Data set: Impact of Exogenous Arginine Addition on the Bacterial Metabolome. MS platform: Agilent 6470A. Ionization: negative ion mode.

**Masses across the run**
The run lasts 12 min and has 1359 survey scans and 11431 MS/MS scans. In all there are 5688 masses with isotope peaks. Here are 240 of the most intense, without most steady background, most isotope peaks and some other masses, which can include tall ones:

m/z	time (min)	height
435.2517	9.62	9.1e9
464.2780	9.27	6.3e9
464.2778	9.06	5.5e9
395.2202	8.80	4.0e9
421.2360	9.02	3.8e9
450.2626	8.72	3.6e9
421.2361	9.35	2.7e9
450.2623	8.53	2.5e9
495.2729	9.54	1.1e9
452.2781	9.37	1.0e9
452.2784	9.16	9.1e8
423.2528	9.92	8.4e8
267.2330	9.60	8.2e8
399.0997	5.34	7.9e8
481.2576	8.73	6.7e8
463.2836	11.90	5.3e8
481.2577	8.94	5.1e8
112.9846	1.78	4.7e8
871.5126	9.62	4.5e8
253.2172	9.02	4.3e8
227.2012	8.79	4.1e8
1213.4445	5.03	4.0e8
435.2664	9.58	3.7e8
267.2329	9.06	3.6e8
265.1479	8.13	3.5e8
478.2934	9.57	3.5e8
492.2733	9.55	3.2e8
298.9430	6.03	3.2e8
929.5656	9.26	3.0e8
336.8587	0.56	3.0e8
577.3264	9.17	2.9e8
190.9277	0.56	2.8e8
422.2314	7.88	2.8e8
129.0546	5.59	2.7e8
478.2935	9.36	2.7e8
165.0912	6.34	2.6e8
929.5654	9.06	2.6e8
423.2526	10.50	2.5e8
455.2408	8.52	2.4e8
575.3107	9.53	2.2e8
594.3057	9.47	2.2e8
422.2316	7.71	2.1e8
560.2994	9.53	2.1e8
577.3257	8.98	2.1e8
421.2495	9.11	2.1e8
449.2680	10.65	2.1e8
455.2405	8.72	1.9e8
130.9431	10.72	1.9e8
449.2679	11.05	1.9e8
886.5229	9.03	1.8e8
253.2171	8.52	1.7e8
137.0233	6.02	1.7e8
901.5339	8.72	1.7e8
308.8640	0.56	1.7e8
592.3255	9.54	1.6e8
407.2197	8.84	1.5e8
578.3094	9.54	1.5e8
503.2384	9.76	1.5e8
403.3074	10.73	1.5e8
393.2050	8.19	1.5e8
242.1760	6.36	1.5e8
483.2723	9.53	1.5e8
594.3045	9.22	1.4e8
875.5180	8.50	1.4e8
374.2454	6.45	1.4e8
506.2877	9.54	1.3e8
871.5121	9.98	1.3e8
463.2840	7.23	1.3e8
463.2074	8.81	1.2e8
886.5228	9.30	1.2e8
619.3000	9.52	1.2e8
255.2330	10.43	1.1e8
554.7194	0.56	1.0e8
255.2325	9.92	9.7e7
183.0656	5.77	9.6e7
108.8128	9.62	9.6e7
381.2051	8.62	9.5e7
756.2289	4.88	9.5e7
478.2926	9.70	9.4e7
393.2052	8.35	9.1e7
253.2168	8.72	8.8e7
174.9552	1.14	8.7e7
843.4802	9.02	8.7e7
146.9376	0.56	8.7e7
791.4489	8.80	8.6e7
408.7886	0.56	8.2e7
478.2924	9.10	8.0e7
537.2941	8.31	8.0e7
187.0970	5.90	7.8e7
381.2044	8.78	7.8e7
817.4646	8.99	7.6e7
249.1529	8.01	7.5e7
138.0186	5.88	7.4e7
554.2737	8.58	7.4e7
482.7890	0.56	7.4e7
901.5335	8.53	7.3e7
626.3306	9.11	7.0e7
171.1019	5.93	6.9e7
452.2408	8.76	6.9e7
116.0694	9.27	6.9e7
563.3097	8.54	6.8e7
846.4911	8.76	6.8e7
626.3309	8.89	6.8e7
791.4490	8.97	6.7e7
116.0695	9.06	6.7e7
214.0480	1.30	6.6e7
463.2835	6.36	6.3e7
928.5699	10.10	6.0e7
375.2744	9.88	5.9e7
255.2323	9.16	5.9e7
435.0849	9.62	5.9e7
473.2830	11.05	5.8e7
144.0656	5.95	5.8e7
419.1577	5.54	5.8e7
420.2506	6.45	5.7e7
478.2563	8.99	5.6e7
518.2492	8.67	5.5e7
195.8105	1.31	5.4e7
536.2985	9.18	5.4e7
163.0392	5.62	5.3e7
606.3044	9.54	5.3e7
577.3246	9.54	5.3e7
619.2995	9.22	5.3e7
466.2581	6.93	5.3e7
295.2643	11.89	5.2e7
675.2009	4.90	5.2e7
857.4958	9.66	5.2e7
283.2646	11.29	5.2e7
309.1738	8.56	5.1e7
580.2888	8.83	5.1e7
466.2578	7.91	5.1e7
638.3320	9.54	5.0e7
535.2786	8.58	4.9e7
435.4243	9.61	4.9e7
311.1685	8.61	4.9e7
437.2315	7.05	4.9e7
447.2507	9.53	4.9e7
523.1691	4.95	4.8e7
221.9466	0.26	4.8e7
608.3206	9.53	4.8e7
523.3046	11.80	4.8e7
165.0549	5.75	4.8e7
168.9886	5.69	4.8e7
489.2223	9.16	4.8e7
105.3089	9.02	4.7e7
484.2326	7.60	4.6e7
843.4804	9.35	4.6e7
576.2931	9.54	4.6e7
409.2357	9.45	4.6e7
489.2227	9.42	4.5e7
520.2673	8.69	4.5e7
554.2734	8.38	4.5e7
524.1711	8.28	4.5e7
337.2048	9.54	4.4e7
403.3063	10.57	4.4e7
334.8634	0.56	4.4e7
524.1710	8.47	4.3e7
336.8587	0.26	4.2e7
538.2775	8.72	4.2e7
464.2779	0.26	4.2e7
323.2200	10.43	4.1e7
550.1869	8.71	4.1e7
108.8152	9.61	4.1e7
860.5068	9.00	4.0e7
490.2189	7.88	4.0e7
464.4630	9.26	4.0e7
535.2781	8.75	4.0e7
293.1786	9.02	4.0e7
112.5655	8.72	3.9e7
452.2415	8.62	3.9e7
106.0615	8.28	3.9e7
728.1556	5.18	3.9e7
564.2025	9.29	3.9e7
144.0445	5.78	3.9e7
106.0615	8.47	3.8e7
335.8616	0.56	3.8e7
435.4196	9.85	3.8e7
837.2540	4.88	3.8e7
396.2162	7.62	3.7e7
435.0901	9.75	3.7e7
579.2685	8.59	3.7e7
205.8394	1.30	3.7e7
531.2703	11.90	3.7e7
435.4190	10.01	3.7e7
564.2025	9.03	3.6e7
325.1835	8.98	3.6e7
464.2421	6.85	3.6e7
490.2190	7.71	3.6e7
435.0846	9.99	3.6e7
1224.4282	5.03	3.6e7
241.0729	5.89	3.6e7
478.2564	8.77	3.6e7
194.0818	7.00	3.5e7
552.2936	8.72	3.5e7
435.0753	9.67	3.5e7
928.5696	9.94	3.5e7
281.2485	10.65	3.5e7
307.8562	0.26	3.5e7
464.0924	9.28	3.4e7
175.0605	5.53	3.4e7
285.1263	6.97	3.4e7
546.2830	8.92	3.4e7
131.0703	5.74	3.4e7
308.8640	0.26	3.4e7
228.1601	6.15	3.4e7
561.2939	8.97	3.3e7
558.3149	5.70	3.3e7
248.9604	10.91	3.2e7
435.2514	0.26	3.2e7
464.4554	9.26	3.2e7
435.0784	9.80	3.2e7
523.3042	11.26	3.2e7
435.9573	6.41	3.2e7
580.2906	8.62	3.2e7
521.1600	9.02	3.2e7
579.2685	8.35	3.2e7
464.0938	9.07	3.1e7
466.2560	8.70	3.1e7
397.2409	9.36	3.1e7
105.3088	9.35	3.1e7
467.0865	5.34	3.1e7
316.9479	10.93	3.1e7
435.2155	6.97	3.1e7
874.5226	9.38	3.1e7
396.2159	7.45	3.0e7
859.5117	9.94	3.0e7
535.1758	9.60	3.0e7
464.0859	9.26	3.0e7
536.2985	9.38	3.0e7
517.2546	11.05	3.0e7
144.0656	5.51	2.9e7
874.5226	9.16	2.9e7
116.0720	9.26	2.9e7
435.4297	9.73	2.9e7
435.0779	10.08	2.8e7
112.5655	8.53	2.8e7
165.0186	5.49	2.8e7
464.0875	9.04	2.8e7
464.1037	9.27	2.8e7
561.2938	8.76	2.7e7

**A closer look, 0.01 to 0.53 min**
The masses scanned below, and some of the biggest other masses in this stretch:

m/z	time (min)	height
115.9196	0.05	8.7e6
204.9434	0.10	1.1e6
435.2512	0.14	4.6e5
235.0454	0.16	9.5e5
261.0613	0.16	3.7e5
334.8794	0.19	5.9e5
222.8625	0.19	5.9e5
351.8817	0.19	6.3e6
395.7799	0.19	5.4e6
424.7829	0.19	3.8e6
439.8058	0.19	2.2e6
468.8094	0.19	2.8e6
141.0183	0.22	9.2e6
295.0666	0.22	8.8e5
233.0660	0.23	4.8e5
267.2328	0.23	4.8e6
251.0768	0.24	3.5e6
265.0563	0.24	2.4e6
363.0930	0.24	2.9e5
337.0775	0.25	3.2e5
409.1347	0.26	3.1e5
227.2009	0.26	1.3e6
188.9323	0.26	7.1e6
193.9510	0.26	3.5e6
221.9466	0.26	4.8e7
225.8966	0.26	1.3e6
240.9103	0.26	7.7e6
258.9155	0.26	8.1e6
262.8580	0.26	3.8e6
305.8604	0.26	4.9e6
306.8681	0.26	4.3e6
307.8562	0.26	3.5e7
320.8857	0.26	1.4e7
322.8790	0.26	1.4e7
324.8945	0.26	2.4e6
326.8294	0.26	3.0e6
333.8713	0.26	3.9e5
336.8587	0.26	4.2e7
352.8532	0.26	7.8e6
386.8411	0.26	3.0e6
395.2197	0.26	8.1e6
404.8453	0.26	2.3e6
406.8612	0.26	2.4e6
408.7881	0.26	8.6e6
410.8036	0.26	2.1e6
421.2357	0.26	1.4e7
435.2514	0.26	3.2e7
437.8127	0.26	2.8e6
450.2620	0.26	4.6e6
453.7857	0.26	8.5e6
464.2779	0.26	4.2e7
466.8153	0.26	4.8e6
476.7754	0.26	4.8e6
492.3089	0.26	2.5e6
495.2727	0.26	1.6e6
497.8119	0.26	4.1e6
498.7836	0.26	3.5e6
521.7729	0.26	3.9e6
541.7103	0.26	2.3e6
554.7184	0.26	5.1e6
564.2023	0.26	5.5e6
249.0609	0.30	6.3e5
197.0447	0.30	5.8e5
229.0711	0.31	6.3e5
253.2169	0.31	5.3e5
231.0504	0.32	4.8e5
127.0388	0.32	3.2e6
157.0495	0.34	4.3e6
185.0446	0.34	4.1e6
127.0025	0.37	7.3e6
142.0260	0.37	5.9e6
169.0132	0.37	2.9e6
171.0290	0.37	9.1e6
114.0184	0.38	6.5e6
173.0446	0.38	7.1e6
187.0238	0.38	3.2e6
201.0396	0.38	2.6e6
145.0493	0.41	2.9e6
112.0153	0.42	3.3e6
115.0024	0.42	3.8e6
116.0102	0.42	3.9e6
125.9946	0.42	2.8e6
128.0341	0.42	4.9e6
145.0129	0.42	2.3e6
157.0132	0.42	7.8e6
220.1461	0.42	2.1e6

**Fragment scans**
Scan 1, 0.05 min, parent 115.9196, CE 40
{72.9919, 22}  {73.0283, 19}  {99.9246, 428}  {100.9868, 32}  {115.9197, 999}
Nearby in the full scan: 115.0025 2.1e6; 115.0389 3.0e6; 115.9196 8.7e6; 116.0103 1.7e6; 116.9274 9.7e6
Likely inorganic or metal-containing ion. (p = 0.80)

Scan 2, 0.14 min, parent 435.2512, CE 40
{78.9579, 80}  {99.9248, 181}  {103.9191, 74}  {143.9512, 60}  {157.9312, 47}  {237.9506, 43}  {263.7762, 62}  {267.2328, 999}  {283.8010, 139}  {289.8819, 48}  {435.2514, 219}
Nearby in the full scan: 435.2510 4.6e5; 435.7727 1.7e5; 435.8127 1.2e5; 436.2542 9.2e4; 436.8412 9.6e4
Peaks explained: 267.2328 C17H31O2-, 78.9579 O3P-. Ion C21H40O7P-, likely [M-H]- of C21H41O7P; structure open. (p = 0.96). Likely class: Glycerophospholipids.
Structure candidates for C21H41O7P [M-H]-, most likely first:
16% CCCCCCCC=CCCCCCCCC(=O)OCC(O)COP(=O)(O)OC (in silico)
84% other

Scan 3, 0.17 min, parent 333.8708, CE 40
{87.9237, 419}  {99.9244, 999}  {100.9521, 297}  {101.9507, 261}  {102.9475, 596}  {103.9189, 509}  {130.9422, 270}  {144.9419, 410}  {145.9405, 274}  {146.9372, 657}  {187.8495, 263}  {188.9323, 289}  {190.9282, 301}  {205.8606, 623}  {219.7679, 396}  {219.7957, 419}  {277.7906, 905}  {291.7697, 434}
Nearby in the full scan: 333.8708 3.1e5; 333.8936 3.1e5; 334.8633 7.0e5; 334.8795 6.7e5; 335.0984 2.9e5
Likely inorganic or metal-containing ion. (p = 0.65) The spectrum may be mixed.

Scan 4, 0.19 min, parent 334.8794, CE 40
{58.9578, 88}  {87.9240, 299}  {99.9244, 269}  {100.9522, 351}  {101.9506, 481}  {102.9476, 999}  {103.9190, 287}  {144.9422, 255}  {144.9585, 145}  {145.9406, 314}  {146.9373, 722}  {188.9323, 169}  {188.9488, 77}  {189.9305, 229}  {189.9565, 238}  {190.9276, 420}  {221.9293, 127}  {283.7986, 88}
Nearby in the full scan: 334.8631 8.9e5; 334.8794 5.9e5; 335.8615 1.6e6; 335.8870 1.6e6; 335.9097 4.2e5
Likely inorganic or metal-containing ion. (p = 0.80) The spectrum may be mixed.

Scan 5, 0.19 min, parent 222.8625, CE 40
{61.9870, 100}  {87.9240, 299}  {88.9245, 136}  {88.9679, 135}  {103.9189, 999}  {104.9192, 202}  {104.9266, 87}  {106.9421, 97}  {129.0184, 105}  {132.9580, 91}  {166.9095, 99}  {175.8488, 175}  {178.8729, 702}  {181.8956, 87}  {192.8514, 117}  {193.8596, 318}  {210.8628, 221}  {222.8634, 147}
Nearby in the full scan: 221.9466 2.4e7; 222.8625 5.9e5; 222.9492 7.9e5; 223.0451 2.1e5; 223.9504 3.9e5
Likely inorganic or metal-containing ion. (p = 0.80) The spectrum may be mixed.

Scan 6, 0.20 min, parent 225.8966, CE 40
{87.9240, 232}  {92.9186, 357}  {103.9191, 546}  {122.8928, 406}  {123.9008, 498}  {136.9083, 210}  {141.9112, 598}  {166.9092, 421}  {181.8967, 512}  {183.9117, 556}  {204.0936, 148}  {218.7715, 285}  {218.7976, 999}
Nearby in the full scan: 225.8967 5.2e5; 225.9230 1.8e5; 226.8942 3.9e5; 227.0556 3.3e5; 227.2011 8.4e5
Likely inorganic or metal-containing ion. (p = 0.80) The spectrum may be mixed.

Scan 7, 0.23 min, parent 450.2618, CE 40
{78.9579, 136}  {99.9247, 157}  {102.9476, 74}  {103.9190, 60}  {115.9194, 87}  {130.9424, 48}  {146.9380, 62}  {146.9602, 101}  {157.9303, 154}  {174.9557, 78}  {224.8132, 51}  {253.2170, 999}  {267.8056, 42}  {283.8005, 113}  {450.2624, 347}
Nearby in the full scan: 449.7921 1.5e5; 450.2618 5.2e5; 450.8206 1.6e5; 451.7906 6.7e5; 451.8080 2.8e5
Fragment formulas: 253.2170 C16H29O2-, 78.9579 O3P-. Ion C21H41NO7P-, likely [M-H]- of C21H42NO7P; structure open. (p = 0.99) Likely class: Glycerophospholipids.

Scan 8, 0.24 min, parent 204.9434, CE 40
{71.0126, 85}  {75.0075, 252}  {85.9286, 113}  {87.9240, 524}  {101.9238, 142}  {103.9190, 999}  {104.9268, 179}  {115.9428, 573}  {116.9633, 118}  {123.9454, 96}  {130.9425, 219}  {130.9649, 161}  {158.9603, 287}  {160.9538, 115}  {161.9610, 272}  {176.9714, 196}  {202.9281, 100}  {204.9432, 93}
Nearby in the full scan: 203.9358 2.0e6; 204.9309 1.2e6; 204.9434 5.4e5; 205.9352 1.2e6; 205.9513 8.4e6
Likely inorganic or metal-containing ion. (p = 0.65) The spectrum may be mixed.

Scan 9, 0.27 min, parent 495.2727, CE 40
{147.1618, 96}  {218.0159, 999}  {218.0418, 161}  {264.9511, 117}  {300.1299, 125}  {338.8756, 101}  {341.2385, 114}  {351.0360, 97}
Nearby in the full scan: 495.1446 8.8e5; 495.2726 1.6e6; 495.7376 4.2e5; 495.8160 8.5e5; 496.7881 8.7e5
Tentative composition C23H44O9P-. Another ion of the same compound would help confirm this. The spectrum may be mixed.

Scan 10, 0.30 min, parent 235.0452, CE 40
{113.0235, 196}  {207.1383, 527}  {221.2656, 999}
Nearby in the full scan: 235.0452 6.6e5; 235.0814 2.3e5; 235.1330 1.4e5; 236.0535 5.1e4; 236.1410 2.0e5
Tentative composition C8H11O8-. Another ion of the same compound would help confirm this.

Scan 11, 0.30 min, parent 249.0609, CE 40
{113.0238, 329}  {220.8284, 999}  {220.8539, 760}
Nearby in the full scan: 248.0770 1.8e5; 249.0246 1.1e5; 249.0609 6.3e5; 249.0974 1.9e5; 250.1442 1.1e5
Tentative composition C9H13O8-. This scan alone may not settle the call. Much of the strong signal is not assigned to this ion.

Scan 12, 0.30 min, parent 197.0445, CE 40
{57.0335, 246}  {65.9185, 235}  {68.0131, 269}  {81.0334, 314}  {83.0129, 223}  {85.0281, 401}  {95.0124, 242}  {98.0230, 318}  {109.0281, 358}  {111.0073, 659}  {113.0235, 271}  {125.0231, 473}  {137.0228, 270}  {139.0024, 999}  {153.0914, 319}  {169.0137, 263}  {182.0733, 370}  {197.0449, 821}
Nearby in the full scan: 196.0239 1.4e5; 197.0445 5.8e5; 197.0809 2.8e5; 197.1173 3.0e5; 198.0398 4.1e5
Tentative composition C9H9O5-. This scan alone may not settle the call. (p = 0.74) The spectrum may be mixed.

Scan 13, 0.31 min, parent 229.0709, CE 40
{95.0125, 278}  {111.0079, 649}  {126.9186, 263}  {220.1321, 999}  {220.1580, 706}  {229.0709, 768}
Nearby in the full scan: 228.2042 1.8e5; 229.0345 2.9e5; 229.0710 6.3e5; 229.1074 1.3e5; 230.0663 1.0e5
Tentative composition C10H13O6-. This scan alone may not settle the call. Much of the strong signal is not assigned to this ion.

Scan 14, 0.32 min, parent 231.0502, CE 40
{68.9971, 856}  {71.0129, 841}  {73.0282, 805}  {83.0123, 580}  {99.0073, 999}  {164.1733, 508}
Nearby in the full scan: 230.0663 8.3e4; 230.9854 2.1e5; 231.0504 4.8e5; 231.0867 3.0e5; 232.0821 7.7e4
Neutral losses: C5H8O4 to 99.0073, C6H10O5 to 68.9971. Tentative composition C9H11O7-. (p = 0.81) The spectrum may be mixed.

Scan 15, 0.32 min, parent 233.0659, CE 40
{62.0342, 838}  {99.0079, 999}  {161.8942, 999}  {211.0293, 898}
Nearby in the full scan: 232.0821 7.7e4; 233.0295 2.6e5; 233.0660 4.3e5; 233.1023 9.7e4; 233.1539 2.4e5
Tentative composition C9H13O7-. The spectrum may be mixed.

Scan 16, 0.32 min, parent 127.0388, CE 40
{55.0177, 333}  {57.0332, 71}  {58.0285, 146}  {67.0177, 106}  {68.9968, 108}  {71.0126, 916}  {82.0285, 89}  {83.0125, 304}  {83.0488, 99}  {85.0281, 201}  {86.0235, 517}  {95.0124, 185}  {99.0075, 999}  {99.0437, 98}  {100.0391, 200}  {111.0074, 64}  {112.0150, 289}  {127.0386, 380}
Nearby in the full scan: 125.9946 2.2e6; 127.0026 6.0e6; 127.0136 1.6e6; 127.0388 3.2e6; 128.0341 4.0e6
Ion formula C6H7O3-; adduct and structure open. (p = 0.91)

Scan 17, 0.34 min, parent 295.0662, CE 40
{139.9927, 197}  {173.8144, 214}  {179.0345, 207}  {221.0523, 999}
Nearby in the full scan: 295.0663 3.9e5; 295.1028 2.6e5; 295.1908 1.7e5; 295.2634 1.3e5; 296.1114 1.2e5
Tentative composition C10H15O10-. Another ion of the same compound would help confirm this. The spectrum may be mixed.

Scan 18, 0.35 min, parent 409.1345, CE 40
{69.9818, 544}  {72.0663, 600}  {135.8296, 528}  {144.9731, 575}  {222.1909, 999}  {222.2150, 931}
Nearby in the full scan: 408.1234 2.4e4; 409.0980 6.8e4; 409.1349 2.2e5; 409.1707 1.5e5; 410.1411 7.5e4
Tentative composition C16H25O12-. Another ion of the same compound would help confirm this. Much of the strong signal is not assigned to this ion.

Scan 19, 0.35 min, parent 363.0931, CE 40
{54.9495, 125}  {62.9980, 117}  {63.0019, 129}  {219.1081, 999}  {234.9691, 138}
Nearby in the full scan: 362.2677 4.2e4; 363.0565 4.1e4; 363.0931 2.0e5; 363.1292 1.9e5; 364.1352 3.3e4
Ranked ion formulas (unconfirmed): C18H20ClN2O2S- 0.14. The spectrum may be mixed.

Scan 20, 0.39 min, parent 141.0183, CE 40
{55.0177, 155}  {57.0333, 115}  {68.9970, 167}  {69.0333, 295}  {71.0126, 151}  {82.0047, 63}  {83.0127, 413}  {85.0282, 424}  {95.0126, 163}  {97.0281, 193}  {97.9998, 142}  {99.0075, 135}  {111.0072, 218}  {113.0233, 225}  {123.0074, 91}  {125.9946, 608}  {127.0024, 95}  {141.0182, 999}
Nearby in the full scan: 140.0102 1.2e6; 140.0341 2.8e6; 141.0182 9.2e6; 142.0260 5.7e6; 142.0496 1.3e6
Ion formula C6H5O4-; adduct and structure open. (p = 1.00)

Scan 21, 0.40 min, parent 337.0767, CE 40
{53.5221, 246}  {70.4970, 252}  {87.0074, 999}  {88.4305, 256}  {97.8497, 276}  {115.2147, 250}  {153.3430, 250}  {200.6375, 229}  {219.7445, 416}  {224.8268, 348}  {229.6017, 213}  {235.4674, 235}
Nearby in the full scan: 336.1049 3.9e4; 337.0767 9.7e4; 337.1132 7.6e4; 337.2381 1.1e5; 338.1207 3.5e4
Tentative composition C12H17O11-. Much of the strong signal is not assigned to this ion. The spectrum may be mixed.

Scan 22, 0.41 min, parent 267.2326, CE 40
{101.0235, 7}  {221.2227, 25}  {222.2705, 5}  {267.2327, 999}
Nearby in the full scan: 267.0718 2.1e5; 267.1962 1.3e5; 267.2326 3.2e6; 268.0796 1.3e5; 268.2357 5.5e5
Tentative composition C17H31O2-.

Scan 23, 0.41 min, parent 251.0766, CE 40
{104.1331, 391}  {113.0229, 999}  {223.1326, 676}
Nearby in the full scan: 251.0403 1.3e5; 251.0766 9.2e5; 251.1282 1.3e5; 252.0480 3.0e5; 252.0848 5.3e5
Tentative composition C9H15O8-.

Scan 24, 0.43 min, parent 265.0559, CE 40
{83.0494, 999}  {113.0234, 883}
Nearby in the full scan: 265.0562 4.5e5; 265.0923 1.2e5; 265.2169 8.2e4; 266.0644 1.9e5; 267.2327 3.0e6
Tentative composition C9H13O9-. This scan alone may not settle the call. (p = 0.76)

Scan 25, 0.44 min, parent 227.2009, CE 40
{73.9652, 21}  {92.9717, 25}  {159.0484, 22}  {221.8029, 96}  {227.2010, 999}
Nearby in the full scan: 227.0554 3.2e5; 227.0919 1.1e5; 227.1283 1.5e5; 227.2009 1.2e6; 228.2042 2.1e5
Tentative composition C14H27O2-.

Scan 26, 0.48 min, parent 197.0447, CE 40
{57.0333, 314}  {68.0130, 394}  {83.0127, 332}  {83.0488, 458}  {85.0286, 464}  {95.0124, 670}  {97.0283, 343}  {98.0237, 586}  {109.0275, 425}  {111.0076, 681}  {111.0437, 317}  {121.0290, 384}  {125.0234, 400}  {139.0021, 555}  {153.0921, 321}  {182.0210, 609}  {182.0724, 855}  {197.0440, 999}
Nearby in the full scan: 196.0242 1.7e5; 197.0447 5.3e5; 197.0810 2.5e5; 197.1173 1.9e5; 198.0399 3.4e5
Neutral losses: C3H2O3 to 111.0437. Tentative composition C9H9O5-. This scan alone may not settle the call. (p = 0.74) The spectrum may be mixed.

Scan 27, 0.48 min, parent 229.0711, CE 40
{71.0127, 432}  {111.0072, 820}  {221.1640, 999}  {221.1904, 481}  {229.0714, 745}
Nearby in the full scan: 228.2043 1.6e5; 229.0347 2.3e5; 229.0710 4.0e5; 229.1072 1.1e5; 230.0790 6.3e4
Tentative composition C10H13O6-. The spectrum may be mixed.

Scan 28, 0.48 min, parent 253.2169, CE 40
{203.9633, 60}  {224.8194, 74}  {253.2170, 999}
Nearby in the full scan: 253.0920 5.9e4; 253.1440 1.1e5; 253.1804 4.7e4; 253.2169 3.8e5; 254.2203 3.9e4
Tentative composition C16H29O2-. This scan alone may not settle the call.

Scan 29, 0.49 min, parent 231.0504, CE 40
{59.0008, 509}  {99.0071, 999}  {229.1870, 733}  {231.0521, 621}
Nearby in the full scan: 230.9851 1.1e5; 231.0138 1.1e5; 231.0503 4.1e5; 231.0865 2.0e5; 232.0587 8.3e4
Neutral losses: C5H8O4 to 99.0071. Tentative composition C9H11O7-. This scan alone may not settle the call. The spectrum may be mixed.

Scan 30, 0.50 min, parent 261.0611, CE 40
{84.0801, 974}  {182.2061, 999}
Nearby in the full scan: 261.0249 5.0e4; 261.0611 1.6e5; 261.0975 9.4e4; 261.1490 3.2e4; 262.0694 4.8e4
Tentative composition C10H13O8-. This scan alone may not settle the call. The spectrum may be mixed.

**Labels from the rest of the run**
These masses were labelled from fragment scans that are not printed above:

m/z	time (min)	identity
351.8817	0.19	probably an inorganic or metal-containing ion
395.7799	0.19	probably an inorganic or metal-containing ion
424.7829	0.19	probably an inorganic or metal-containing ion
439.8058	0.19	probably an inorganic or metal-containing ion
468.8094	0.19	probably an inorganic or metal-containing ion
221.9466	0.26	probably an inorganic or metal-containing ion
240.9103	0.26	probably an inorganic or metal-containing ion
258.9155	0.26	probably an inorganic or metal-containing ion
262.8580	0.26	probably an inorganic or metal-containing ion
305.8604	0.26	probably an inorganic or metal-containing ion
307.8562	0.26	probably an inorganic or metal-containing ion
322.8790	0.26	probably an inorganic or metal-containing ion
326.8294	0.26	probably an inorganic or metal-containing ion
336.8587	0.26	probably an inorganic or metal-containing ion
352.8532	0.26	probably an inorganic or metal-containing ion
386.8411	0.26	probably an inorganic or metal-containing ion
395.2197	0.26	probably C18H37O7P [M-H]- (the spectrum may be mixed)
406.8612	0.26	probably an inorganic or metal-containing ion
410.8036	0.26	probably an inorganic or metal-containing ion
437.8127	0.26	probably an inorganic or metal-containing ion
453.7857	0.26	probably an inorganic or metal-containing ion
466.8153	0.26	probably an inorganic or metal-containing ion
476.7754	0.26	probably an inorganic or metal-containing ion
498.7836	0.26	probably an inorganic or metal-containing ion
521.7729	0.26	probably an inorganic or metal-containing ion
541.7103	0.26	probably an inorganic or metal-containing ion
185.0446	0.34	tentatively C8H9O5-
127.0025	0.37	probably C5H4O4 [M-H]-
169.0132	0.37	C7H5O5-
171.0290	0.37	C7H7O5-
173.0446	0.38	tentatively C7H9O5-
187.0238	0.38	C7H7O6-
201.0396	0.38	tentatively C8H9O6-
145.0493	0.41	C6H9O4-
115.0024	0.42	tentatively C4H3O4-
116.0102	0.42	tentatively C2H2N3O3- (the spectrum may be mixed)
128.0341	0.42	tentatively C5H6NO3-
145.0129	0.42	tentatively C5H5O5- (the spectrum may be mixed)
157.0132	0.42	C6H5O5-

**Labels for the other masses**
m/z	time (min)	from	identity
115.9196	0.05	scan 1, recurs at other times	probably an inorganic or metal-containing ion (perhaps background, or a peak's tail)
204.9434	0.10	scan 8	probably an inorganic or metal-containing ion
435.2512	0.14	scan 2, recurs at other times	probably C21H41O7P [M-H]- (perhaps background, or a peak's tail)
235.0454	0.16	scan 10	tentatively C8H11O8-
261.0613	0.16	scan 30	tentatively C10H13O8- (the spectrum may be mixed)
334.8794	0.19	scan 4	probably an inorganic or metal-containing ion
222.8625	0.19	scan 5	probably an inorganic or metal-containing ion
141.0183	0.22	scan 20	C6H5O4-
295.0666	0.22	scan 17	tentatively C10H15O10- (the spectrum may be mixed)
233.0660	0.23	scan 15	tentatively C9H13O7- (the spectrum may be mixed)
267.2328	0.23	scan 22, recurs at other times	tentatively C17H31O2- (perhaps background, or a peak's tail)
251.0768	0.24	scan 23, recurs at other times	tentatively C9H15O8- (perhaps background, or a peak's tail)
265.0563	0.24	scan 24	tentatively C9H13O9-
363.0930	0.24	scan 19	unknown
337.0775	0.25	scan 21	tentatively C12H17O11- (the spectrum may be mixed)
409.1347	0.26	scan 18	tentatively C16H25O12- (the spectrum may be mixed)
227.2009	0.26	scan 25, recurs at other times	tentatively C14H27O2- (perhaps background, or a peak's tail)
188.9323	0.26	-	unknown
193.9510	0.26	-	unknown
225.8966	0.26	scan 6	probably an inorganic or metal-containing ion
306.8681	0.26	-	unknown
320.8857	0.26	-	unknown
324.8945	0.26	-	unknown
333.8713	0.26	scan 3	probably an inorganic or metal-containing ion
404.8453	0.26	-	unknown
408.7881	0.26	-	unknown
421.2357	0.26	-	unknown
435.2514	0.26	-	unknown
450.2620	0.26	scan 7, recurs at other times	probably C21H42NO7P [M-H]- (perhaps background, or a peak's tail)
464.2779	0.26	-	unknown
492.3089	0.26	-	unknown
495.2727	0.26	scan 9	tentatively C23H44O9P- (the spectrum may be mixed)
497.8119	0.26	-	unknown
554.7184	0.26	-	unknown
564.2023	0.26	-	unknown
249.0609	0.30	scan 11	tentatively C9H13O8- (the spectrum may be mixed)
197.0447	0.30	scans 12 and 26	tentatively C9H9O5- (the spectrum may be mixed)
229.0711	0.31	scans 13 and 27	tentatively C10H13O6- (the spectrum may be mixed)
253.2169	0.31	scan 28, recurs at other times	tentatively C16H29O2- (perhaps background, or a peak's tail)
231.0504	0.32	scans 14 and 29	tentatively C9H11O7- (the spectrum may be mixed)
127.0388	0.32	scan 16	C6H7O3-
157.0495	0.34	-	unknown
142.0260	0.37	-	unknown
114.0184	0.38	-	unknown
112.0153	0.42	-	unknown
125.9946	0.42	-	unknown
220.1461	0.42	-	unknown